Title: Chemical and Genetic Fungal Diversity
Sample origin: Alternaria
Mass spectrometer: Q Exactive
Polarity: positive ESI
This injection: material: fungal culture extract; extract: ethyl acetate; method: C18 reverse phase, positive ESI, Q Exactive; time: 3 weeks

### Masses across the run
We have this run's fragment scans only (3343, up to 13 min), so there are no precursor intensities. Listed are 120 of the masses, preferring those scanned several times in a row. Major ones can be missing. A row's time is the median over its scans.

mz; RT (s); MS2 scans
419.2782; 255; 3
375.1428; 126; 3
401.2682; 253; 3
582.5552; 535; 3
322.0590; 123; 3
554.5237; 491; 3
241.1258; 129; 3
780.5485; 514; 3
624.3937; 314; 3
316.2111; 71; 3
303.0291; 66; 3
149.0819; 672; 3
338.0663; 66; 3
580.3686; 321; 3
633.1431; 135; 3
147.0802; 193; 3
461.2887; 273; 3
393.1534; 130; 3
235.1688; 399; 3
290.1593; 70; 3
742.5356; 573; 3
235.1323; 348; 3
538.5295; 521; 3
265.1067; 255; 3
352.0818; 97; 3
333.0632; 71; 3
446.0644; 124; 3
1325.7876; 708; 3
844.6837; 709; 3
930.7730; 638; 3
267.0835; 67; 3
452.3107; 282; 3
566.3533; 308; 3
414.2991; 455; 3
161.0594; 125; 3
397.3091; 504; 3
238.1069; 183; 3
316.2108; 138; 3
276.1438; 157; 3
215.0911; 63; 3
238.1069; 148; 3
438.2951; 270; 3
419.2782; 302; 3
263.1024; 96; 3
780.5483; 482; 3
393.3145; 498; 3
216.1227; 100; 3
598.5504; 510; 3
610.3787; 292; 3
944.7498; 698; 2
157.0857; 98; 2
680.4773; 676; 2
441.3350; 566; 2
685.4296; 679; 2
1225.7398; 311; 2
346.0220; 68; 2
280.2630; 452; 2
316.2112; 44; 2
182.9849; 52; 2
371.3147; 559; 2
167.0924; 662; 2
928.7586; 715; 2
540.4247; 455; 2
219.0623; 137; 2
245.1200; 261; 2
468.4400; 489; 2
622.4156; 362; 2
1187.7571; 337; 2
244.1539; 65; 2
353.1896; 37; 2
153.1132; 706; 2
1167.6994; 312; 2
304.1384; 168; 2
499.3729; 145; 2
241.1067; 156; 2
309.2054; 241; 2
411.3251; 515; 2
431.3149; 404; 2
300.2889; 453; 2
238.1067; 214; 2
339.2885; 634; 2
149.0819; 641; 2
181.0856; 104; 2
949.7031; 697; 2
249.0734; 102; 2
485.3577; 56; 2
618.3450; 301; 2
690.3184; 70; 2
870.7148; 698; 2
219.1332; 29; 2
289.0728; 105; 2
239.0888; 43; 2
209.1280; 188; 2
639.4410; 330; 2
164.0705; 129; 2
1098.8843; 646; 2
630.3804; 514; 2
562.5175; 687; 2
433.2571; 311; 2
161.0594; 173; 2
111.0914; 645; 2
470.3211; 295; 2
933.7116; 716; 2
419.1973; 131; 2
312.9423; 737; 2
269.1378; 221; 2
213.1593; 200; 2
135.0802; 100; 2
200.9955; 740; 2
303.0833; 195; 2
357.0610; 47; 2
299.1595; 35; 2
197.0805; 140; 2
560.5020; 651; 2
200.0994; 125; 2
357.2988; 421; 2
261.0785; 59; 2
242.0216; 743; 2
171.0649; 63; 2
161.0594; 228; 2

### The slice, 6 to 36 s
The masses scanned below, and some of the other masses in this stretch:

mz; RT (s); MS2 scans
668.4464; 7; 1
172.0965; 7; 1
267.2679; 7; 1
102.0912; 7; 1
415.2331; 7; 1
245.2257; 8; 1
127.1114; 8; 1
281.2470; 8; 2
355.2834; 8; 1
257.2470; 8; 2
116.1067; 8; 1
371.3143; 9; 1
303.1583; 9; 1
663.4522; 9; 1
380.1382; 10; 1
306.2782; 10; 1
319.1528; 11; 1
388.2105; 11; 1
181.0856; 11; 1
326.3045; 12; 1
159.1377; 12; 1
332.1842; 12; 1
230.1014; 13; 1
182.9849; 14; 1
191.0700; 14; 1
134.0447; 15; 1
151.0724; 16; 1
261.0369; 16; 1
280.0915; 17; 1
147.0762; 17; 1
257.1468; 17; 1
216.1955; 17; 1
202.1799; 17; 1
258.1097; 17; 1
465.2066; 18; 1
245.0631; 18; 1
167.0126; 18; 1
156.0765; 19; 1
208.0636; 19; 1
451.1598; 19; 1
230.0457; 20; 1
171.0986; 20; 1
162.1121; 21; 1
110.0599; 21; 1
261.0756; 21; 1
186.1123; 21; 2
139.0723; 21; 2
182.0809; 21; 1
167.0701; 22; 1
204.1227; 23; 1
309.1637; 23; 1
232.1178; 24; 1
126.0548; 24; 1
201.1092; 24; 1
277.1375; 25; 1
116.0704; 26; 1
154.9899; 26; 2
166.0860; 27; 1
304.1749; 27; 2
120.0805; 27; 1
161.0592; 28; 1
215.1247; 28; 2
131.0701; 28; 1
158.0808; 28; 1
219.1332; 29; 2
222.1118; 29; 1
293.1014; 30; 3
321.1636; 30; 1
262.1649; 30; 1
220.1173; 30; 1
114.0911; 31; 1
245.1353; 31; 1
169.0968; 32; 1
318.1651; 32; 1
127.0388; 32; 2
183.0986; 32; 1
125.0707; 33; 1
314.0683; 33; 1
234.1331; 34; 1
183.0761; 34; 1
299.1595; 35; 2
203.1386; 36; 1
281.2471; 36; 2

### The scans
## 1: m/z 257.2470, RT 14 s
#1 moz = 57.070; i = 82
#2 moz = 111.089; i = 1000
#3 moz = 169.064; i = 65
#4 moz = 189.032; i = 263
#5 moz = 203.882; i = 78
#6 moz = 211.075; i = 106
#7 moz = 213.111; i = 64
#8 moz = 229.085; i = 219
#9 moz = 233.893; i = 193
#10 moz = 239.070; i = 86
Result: Tentative composition C16H33O2+. Much of the strong signal is not assigned to this ion.

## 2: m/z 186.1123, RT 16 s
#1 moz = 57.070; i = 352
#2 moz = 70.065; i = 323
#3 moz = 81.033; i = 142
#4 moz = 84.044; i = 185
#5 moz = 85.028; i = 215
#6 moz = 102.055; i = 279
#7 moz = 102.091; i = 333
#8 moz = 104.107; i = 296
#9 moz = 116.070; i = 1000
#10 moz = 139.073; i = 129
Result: Tentative composition C9H16NO3+. This scan alone may not settle the call. (p = 0.77).
Annotated peaks: 116.070 C5H10NO2+; 104.107 C5H14NO+; 102.091 C5H12NO+; 102.055 C4H8NO2+; 85.028 C4H5O2+; 84.044 C4H6NO+; 81.033 C5H5O+; 70.065 C4H8N+; 57.070 C4H9+

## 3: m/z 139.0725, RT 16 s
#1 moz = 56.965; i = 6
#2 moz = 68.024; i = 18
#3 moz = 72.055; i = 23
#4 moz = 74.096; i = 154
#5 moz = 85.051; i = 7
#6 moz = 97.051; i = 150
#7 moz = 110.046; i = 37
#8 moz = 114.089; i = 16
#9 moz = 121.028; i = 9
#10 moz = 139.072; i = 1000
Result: Likely formula C4H6N6 ([M+H]+, ion C4H7N6+). (p = 0.87).
Candidates for C4H6N6 [M+H]+, with the chance of each: 6-(methylideneamino)-1,3,5-triazine-2,4-diamine, C=Nc1nc(N)nc(N)n1, p=41%; 5,6-diiminopyrimidine-2,4-diamine, N=C1N=C(N)N=C(N)C1=N, p=12%; other, p=47%

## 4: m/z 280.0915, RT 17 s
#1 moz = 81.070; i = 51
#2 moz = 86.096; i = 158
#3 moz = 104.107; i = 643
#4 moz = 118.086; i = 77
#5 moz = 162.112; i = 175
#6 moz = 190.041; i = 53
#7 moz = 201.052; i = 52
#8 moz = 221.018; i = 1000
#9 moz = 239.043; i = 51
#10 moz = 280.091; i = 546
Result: C8H20NO6P, seen as [M+Na]+; assigned to Glycero-3-phosphocholine, C[N+](C)(C)CCOP(=O)([O-])OCC(O)CO. (p = 0.93). Likely class: Glycerophospholipids.
Candidates for C8H20NO6P [M+Na]+, with the chance of each: Glycero-3-phosphocholine, C[N+](C)(C)CCOP(=O)([O-])OCC(O)CO, p=93%; other, p=7%
Annotated peaks: 280.091 C8H20NNaO6P+ (precursor); 221.018 C5H11NaO6P+ (piece *CCOP(=O)([O-])OCC(O)CO); 201.052 C5H14O6P+; 162.112 C7H16NO3+; 118.086 C5H12NO2+; 104.107 C5H14NO+ choline; 86.096 C5H12N+; 81.070 C6H9+

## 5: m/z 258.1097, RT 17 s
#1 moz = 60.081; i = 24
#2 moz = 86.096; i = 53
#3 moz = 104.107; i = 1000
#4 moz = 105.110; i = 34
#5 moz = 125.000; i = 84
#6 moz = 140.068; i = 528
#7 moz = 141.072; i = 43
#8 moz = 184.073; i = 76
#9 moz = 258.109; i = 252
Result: Elutes with scan 4, and together they fit one molecule, C8H20NO6P, as [M+Na]+ there and [M+H]+ here. So this ion is probably C8H21NO6P+.
Annotated peaks: 258.109 C8H21NO6P+ (precursor); 184.073 C5H15NO4P+; 125.000 C2H6O4P+; 104.107 C5H14NO+; 86.096 C5H12N+

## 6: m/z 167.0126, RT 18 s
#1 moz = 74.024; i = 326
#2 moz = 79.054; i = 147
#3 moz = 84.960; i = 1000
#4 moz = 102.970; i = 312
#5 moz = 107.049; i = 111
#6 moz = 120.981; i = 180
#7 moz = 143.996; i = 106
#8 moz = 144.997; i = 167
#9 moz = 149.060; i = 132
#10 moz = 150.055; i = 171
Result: Likely inorganic or metal-containing ion. This scan alone may not settle the call. (p = 0.78)

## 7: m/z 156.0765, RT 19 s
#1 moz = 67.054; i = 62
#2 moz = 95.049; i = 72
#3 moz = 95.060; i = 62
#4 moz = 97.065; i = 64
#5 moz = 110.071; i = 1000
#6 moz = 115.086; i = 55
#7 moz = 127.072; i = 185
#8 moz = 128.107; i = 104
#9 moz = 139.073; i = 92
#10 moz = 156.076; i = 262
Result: Likely formula C6H9N3O2 ([M+H]+, ion C6H10N3O2+). (p = 0.99).
Candidates for C6H9N3O2 [M+H]+, with the chance of each: histidine, NC(Cc1c[nH]cn1)C(=O)O, p=48%; other, p=52%
Annotated peaks: 156.076 C6H10N3O2+ (precursor); 110.071 C5H8N3+; 95.060 C5H7N2+; 67.054 C5H7+

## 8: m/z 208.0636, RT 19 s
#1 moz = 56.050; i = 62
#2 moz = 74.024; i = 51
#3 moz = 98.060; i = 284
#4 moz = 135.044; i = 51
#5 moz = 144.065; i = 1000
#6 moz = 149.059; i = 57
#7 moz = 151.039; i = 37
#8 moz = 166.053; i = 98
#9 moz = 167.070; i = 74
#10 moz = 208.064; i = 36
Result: Likely formula C7H13NO4S ([M+H]+, ion C7H14NO4S+). (p = 0.98). Likely class: Carboxylic acids and derivatives.
Candidates for C7H13NO4S [M+H]+, with the chance of each: N-Acetylmethionine sulfoxide, CC(=O)NC(CCS(C)=O)C(=O)O, p=46%; other, p=54%
Annotated peaks: 208.064 C7H14NO4S+ (precursor); 166.053 C5H12NO3S+; 144.065 C6H10NO3+; 98.060 C5H8NO+; 74.024 C2H4NO2+; 56.050 C3H6N+

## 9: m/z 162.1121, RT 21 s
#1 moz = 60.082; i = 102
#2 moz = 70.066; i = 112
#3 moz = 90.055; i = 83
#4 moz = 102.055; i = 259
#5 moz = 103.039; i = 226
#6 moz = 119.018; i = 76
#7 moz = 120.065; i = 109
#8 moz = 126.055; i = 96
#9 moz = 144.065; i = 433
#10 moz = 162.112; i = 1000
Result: Ion formula C7H16NO3+; adduct and structure open. This scan alone may not settle the call.

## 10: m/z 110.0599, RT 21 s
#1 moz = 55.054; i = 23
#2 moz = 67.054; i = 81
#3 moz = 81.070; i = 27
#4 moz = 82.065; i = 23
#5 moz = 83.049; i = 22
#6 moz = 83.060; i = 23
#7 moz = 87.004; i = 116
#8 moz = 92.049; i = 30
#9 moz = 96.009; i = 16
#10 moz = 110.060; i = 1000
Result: Likely formula C6H7NO ([M+H]+, ion C6H8NO+). (p = 0.89).
Candidates for C6H7NO [M+H]+, with the chance of each: 2-aminophenol, Nc1ccccc1O, p=5%; 2-methyl-4-oxopent-2-enenitrile, CC(=O)C=C(C)C#N, p=4%; 3-oxocyclopentanecarbonitrile, N#CC1CCC(=O)C1, p=3%; other, p=88%
Annotated peaks: 110.060 C6H8NO+ (precursor); 92.049 C6H6N+; 83.049 C5H7O+; 82.065 C5H8N+; 67.054 C5H7+; 55.054 C4H7+

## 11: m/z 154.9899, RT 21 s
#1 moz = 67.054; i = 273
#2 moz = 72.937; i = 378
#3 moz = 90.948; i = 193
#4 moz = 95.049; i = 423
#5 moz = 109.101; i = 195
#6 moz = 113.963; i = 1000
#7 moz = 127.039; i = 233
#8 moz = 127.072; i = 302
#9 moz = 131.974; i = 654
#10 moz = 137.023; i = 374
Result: Probably not a sample metabolite as such: iron adduct ion, FeC4H7N2O+. This scan alone may not settle the call. (p = 0.91)

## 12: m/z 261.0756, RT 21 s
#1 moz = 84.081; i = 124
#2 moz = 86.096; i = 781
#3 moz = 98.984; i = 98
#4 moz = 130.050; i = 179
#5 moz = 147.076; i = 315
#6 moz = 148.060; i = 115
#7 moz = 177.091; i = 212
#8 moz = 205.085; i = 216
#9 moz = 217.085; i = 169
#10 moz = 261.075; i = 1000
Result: Losses from the precursor: CO2 to 217.085. Low-mass fragments fit 147.076 C5H11N2O3+, 130.050 C5H8NO3+, 86.096 C5H12N+, 84.081 C5H10N+. Often a marker: 86.096 (leucine or isoleucine immonium), 84.081 (lysine or pipecolate immonium); isomers are possible.

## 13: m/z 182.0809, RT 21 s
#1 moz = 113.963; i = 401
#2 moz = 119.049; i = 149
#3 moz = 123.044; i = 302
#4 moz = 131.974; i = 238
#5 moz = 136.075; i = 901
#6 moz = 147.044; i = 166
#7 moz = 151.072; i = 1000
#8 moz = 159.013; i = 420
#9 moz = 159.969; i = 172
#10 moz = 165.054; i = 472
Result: Ion formula C9H12NO3+; adduct and structure open. Much of the strong signal is not assigned to this ion.

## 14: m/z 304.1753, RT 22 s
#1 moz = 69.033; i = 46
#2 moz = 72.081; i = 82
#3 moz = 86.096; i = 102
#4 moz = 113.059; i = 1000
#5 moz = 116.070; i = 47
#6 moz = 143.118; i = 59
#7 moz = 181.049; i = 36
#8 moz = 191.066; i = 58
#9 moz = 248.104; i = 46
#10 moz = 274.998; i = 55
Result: Tentatively C=C(C)C(=O)OCCOCCOCCOC(=O)C(=C)C (C14H22O6, [M+NH4]+). (p = 0.58).
Candidates for C14H22O6 [M+NH4]+, with the chance of each: C=C(C)C(=O)OCCOCCOCCOC(=O)C(=C)C, p=58%; other, p=42%
Annotated peaks: 113.059 C6H9O2+; 69.033 C4H5O+

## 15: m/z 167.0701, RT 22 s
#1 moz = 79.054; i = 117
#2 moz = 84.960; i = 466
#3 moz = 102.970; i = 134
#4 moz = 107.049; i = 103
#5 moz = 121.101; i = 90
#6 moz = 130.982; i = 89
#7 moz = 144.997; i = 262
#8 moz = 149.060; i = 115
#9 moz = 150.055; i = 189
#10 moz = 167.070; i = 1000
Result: Likely formula C9H10O3 ([M+H]+, ion C9H11O3+).

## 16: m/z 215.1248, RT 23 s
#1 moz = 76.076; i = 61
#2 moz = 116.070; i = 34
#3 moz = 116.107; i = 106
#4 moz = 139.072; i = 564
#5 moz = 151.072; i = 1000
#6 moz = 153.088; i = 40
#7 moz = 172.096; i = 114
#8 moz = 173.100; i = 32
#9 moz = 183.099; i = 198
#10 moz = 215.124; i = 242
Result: Tentatively 2-N,4-N-bis(methoxymethyl)-1,3,5-triazine-2,4,6-triamine, COCNc1nc(N)nc(NCOC)n1 (C7H14N6O2, [M+H]+). (p = 0.67). Likely class: Triazines.
Candidates for C7H14N6O2 [M+H]+, with the chance of each: 2-N,4-N-bis(methoxymethyl)-1,3,5-triazine-2,4,6-triamine, COCNc1nc(N)nc(NCOC)n1, p=67%; 2-N,2-N-bis(methoxymethyl)-1,3,5-triazine-2,4,6-triamine, COCN(COC)c1nc(N)nc(N)n1, p=10%; other, p=23%
Annotated peaks: 215.124 C7H15N6O2+ (precursor); 183.099 C6H11N6O+; 76.076 C3H10NO+

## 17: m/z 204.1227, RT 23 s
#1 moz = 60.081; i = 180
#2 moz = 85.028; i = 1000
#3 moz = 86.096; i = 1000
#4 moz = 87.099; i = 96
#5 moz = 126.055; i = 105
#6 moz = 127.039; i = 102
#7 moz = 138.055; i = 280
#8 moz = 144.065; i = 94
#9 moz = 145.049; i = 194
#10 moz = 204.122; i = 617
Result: Level 4: C9H18NO4+.
Annotated peaks: 204.122 C9H18NO4+ (precursor); 145.049 C6H9O4+; 144.065 C6H10NO3+; 138.055 C7H8NO2+; 127.039 C6H7O3+; 126.055 C6H8NO2+; 86.096 C5H12N+; 85.028 C4H5O2+; 60.081 C3H10N+

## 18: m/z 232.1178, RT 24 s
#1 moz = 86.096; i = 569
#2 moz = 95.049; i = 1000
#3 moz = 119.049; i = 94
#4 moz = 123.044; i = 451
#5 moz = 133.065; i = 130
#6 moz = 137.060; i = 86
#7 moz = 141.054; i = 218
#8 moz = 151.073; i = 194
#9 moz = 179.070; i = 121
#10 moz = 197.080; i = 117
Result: Ion formula C10H18NO5+; adduct and structure open. (p = 0.98).
Annotated peaks: 197.080 C10H13O4+; 179.070 C10H11O3+; 141.054 C7H9O3+; 137.060 C8H9O2+; 133.065 C9H9O+; 123.044 C7H7O2+; 119.049 C8H7O+; 95.049 C6H7O+

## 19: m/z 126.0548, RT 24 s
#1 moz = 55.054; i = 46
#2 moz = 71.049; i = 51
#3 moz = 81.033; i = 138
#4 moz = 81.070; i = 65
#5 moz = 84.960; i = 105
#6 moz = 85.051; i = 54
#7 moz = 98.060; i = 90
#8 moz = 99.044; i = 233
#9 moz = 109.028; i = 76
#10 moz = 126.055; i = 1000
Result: Ion formula C6H8NO2+; adduct and structure open. (p = 0.97).
Annotated peaks: 126.055 C6H8NO2+ (precursor); 109.028 C6H5O2+; 99.044 C5H7O2+; 98.060 C5H8NO+; 81.033 C5H5O+; 71.049 C4H7O+; 55.054 C4H7+

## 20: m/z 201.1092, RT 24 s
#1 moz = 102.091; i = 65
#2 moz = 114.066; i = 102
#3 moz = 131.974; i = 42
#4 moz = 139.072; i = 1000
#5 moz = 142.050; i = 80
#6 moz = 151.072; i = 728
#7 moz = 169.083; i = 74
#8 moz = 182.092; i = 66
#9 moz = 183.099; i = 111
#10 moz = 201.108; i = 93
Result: Likely formula C6H12N6O2 ([M+H]+, ion C6H13N6O2+). This scan alone may not settle the call. (p = 0.76).
Candidates for C6H12N6O2 [M+H]+, with the chance of each: COCNc1nc(N)nc(NCO)n1, p=17%; other, p=83%
Annotated peaks: 201.108 C6H13N6O2+ (precursor); 183.099 C6H11N6O+; 114.066 C4H8N3O+

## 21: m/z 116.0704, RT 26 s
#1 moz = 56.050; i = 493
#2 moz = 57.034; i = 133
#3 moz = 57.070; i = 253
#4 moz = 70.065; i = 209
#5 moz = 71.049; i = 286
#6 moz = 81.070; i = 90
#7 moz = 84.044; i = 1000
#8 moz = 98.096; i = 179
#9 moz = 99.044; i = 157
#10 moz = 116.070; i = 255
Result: Ion formula C5H10NO2+; adduct and structure open. (p = 1.00).
Annotated peaks: 116.070 C5H10NO2+ (precursor); 99.044 C5H7O2+; 84.044 C4H6NO+; 71.049 C4H7O+; 70.065 C4H8N+; 57.070 C4H9+; 57.034 C3H5O+; 56.050 C3H6N+

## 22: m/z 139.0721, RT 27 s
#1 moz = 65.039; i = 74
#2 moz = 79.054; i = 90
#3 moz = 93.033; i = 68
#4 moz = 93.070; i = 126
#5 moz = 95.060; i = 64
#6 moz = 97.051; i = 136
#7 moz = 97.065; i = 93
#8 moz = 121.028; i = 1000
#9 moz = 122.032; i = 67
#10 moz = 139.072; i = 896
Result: Ion formula C4H7N6+; adduct and structure open. This scan alone may not settle the call.

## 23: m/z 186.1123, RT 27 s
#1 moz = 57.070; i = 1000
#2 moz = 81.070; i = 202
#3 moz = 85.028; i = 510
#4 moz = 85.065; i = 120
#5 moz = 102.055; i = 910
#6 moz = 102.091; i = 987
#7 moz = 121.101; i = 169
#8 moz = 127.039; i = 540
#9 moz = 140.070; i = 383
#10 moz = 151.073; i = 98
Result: Likely formula C9H15NO3 ([M+H]+, ion C9H16NO3+). (p = 0.81).
Candidates for C9H15NO3 [M+H]+, with the chance of each: CC(=O)CC(=O)NC(=O)CC(C)C (in silico), p=7%; 2-methyl-N-(3-oxobutanoyl)butanamide, CCC(C)C(=O)NC(=O)CC(C)=O, p=6%; N-(3-oxobutanoyl)pentanamide, CCCCC(=O)NC(=O)CC(C)=O, p=4%; other, p=83%
Annotated peaks: 140.070 C7H10NO2+; 127.039 C6H7O3+; 102.091 C5H12NO+; 102.055 C4H8NO2+; 85.065 C5H9O+; 85.028 C4H5O2+; 81.070 C6H9+; 57.070 C4H9+

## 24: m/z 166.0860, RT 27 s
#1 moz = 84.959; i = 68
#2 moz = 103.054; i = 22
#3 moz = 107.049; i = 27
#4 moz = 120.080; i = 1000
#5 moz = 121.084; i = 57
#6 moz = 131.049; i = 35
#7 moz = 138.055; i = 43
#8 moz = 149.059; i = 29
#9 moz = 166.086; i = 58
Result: [M+H]+ of Phenylalanine (C9H11NO2); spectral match. NC(Cc1ccccc1)C(=O)O.
Annotated peaks: 166.086 C9H12NO2+ (precursor); 149.059 C9H9O2+; 131.049 C9H7O+; 120.080 C8H10N+; 107.049 C7H7O+; 103.054 C8H7+

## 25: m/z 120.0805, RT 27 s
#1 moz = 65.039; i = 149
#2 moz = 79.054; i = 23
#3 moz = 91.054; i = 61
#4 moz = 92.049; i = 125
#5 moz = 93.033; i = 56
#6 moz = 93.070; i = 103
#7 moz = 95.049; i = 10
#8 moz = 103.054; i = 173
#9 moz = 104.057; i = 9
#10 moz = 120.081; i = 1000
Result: Ion formula C8H10N+; adduct and structure open. Possibly formed in the source. (p = 1.00).
Annotated peaks: 120.081 C8H10N+ (precursor); 103.054 C8H7+; 93.070 C7H9+; 92.049 C6H6N+; 91.054 C7H7+; 79.054 C6H7+; 65.039 C5H5+

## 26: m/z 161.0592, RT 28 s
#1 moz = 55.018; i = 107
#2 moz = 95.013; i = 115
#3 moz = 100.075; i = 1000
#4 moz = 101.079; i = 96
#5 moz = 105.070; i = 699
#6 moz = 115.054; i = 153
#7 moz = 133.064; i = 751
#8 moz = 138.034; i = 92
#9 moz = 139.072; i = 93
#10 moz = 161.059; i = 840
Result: Tentative composition C10H9O2+. (p = 0.81).
Annotated peaks: 161.059 C10H9O2+ (precursor); 133.064 C9H9O+; 115.054 C9H7+; 105.070 C8H9+; 95.013 C5H3O2+; 55.018 C3H3O+

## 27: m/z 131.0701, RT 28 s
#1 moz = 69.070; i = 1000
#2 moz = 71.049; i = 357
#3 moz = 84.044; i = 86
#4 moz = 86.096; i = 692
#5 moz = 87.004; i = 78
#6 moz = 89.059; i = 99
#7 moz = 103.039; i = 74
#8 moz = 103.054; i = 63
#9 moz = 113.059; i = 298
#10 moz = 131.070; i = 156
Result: Losses from the precursor: H2O to 113.059, C2H4O2 to 71.049. Low-mass fragments fit 113.059 C6H9O2+, 103.039 C4H7O3+, 89.059 C4H9O2+, 84.044 C4H6NO+, 71.049 C4H7O+, 69.070 C5H9+.

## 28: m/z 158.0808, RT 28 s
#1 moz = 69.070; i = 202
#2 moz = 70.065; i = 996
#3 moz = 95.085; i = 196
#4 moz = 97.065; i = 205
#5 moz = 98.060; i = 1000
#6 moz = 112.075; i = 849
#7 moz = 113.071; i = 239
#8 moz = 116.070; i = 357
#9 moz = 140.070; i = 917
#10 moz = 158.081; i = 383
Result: Likely formula C7H11NO3 ([M+H]+, ion C7H12NO3+). (p = 0.75).
Candidates for C7H11NO3 [M+H]+, with the chance of each: N-acetylproline, CC(=O)N1CCCC1C(=O)O, p=6%; 2-acetamidopent-2-enoic acid, CCC=C(NC(C)=O)C(=O)O, p=4%; other, p=90%
Annotated peaks: 158.081 C7H12NO3+ (precursor); 140.070 C7H10NO2+; 116.070 C5H10NO2+; 112.075 C6H10NO+; 98.060 C5H8NO+; 97.065 C6H9O+; 70.065 C4H8N+; 69.070 C5H9+

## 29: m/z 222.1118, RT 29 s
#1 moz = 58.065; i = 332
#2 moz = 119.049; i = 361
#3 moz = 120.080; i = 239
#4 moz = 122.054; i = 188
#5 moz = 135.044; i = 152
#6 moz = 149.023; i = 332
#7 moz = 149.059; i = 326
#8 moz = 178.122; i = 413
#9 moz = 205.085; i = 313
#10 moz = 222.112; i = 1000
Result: Ion formula C12H16NO3+; adduct and structure open. (p = 1.00).
Annotated peaks: 222.112 C12H16NO3+ (precursor); 205.085 C12H13O3+; 178.122 C11H16NO+; 149.059 C9H9O2+; 149.023 C8H5O3+; 135.044 C8H7O2+; 119.049 C8H7O+

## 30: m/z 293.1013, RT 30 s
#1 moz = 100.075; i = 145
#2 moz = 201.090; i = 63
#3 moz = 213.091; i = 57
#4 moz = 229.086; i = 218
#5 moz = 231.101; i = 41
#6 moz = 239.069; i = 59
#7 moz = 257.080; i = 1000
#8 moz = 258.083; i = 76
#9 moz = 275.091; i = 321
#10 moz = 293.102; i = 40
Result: C15H16O6, seen as [M+H]+; assigned to Altenuene, COc1cc(O)c2c(c1)C1=CC(O)C(O)CC1(C)OC2=O. (p = 0.91).
Candidates for C15H16O6 [M+H]+, with the chance of each: Altenuene, COc1cc(O)c2c(c1)C1=CC(O)C(O)CC1(C)OC2=O, p=91%; other, p=9%
Annotated peaks: 293.102 C15H17O6+ (precursor); 275.091 C15H15O5+; 257.080 C15H13O4+; 239.069 C15H11O3+; 231.101 C14H15O3+; 229.086 C14H13O3+; 213.091 C14H13O2+; 201.090 C13H13O2+

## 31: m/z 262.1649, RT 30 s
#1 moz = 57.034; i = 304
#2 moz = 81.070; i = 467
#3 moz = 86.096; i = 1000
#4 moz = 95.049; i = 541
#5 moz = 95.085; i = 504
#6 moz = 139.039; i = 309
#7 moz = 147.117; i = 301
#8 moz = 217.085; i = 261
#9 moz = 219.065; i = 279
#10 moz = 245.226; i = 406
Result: Tentative composition C12H24NO5+. This scan alone may not settle the call. (p = 0.61).
Annotated peaks: 147.117 C11H15+; 139.039 C7H7O3+; 95.085 C7H11+; 95.049 C6H7O+; 86.096 C5H12N+; 81.070 C6H9+; 57.034 C3H5O+

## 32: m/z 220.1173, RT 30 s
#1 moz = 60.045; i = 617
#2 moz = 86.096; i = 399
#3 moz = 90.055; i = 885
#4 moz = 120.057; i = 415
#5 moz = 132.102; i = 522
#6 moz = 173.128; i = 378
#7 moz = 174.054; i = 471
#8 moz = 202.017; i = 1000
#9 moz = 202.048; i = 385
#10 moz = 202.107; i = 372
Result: Tentative composition C9H18NO5+. (p = 0.86).
Annotated peaks: 202.107 C9H16NO4+; 132.102 C6H14NO2+; 120.057 C8H8O+•; 90.055 C3H8NO2+; 86.096 C5H12N+; 60.045 C2H6NO+

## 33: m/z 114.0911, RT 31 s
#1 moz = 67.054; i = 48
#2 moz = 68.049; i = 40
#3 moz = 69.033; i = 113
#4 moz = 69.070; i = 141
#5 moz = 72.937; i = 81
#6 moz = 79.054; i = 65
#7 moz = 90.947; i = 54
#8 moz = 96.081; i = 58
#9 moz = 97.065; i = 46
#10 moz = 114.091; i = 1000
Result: Ion formula C6H12NO+; adduct and structure open. (p = 1.00).
Annotated peaks: 114.091 C6H12NO+ (precursor); 97.065 C6H9O+; 96.081 C6H10N+; 79.054 C6H7+; 69.070 C5H9+; 69.033 C4H5O+; 68.049 C4H6N+; 67.054 C5H7+

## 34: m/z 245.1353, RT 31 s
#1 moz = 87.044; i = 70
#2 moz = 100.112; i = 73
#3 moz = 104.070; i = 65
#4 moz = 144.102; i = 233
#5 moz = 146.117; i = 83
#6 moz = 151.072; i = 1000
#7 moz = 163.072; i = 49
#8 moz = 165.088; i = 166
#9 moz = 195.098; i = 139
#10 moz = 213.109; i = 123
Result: Tentative composition C8H17N6O3+. This scan alone may not settle the call. (p = 0.63).
Candidates for C8H16N6O3 [M+H]+, with the chance of each: COCNc1nc(NCO)nc(NCOC)n1, p=21%; COCN(COC)c1nc(N)nc(NCO)n1, p=10%; other, p=69%
Annotated peaks: 213.109 C7H13N6O2+; 195.098 C7H11N6O+; 165.088 C6H9N6+; 163.072 C6H7N6+; 104.070 C4H10NO2+; 87.044 C4H7O2+

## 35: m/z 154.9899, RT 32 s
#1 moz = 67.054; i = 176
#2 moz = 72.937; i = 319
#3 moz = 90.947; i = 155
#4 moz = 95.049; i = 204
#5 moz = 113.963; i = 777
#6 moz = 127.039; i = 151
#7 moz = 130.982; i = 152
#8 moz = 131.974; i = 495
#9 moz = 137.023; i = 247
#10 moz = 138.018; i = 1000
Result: Probably not a sample metabolite as such: iron adduct ion, FeC4H7N2O+. (p = 0.92)

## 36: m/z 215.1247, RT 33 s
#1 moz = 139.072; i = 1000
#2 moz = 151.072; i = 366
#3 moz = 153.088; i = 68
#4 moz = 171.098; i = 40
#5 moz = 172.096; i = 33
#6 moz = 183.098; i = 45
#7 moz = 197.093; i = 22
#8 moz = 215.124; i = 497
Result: [M+H]+ of C7H14N6O2; a weak lead is 2-N,4-N-bis(methoxymethyl)-1,3,5-triazine-2,4,6-triamine, COCNc1nc(N)nc(NCOC)n1 or something close to it. (p = 0.51).
Annotated peaks: 215.124 C7H15N6O2+ (precursor); 183.098 C6H11N6O+

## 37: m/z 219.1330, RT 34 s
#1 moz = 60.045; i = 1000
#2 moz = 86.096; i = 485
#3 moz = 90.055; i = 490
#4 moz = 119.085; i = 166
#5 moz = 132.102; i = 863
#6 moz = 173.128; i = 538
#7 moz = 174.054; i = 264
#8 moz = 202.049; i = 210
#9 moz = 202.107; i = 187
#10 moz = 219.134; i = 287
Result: Tentative: Serylleucine (C9H18N2O4, [M+H]+), CC(C)CC(NC(=O)C(N)CO)C(=O)O, or a close isomer. The spectrum does not separate it from Ser-Ile (CCC(C)C(NC(=O)C(N)CO)C(=O)O).
Annotated peaks: 219.134 C9H19N2O4+ (precursor); 202.107 C9H16NO4+; 173.128 C8H17N2O2+; 132.102 C6H14NO2+; 90.055 C3H8NO2+; 86.096 C5H12N+; 60.045 C2H6NO+

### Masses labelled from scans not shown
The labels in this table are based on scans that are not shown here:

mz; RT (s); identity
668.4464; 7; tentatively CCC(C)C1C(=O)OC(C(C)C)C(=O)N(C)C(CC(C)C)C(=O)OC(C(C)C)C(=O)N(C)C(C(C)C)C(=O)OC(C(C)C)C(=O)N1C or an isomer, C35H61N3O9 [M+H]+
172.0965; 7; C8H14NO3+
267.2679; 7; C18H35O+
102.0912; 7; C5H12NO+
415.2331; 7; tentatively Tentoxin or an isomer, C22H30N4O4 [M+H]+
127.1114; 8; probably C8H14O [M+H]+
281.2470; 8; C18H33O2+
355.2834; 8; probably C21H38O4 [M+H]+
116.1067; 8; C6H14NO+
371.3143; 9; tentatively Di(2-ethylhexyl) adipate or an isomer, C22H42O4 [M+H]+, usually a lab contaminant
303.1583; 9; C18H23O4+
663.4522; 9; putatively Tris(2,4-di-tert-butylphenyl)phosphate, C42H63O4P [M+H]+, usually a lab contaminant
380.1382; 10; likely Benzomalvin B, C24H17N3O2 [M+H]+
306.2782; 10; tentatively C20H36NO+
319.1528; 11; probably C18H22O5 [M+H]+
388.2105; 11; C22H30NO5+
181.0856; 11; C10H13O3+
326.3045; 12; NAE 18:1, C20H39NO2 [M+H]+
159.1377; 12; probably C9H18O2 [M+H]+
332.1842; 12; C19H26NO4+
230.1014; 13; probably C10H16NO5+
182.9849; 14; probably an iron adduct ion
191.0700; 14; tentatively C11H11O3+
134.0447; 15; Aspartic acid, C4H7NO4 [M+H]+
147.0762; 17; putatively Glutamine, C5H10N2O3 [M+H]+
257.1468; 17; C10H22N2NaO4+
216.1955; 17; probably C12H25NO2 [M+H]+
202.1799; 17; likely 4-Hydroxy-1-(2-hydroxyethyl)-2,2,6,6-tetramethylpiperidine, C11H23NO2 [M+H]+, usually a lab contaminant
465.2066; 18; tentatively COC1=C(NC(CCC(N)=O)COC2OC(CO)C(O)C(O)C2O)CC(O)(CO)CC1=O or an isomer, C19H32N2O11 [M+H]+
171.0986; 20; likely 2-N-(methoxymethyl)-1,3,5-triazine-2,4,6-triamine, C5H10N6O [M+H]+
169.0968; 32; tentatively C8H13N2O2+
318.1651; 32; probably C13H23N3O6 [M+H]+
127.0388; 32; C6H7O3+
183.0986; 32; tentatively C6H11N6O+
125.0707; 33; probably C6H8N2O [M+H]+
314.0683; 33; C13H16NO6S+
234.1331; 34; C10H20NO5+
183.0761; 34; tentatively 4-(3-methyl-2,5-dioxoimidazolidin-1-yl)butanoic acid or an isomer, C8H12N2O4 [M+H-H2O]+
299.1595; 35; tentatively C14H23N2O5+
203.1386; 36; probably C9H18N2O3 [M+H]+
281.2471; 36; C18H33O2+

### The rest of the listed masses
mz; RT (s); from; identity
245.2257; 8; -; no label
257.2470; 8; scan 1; tentatively C16H33O2+ (the spectrum may be mixed)
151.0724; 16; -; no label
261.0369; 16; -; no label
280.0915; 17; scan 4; Glycero-3-phosphocholine, C8H20NO6P [M+Na]+
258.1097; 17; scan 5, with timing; probably [M+H]+ of the molecule that gives 280.0915 (Glycero-3-phosphocholine)
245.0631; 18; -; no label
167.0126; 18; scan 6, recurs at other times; probably an inorganic or metal-containing ion (perhaps background, or a peak's tail)
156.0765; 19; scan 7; probably C6H9N3O2 [M+H]+
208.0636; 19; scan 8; probably C7H13NO4S [M+H]+
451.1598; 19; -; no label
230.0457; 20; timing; probably [M+Na]+ of the molecule that gives 208.0636 (C7H13NO4S)
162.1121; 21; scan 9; probably C7H16NO3+
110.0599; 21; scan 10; probably C6H7NO [M+H]+
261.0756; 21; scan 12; no label
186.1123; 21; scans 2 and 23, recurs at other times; probably C9H15NO3 [M+H]+ (perhaps background, or a peak's tail)
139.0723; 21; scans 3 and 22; probably C4H6N6 [M+H]+
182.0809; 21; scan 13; probably C9H12NO3+ (the spectrum may be mixed)
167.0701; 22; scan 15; probably C9H10O3 [M+H]+
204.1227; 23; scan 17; C9H18NO4+
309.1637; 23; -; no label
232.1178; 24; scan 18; C10H18NO5+
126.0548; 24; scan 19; C6H8NO2+
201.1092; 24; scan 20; probably C6H12N6O2 [M+H]+
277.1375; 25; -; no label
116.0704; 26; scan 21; C5H10NO2+
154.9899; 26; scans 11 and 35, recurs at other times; probably an iron adduct ion (perhaps background, or a peak's tail)
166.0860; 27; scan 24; putatively Phenylalanine, C9H11NO2 [M+H]+
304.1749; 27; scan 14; tentatively C=C(C)C(=O)OCCOCCOCCOC(=O)C(=C)C, C14H22O6 [M+NH4]+, usually a lab contaminant
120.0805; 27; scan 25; C8H10N+
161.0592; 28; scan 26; tentatively C10H9O2+
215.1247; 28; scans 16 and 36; tentatively 2-N,4-N-bis(methoxymethyl)-1,3,5-triazine-2,4,6-triamine, C7H14N6O2 [M+H]+, usually a lab contaminant
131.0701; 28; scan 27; no label
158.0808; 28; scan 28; probably C7H11NO3 [M+H]+
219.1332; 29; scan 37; tentatively Serylleucine or an isomer, C9H18N2O4 [M+H]+
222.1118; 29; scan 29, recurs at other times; C12H16NO3+ (perhaps background, or a peak's tail)
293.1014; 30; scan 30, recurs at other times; Altenuene, C15H16O6 [M+H]+ (perhaps background, or a peak's tail)
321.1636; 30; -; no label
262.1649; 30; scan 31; tentatively C12H24NO5+
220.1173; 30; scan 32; tentatively C9H18NO5+
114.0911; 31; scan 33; C6H12NO+
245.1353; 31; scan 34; tentatively C8H17N6O3+

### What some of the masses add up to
- At 17 s, 2 masses probably come from one molecule, Glycero-3-phosphocholine (C8H20NO6P): 280.0915 [M+Na]+ and 258.1097 [M+H]+.
- At 19 s, 2 masses probably come from one molecule, C7H13NO4S: 208.0636 [M+H]+ and 230.0457 [M+Na]+.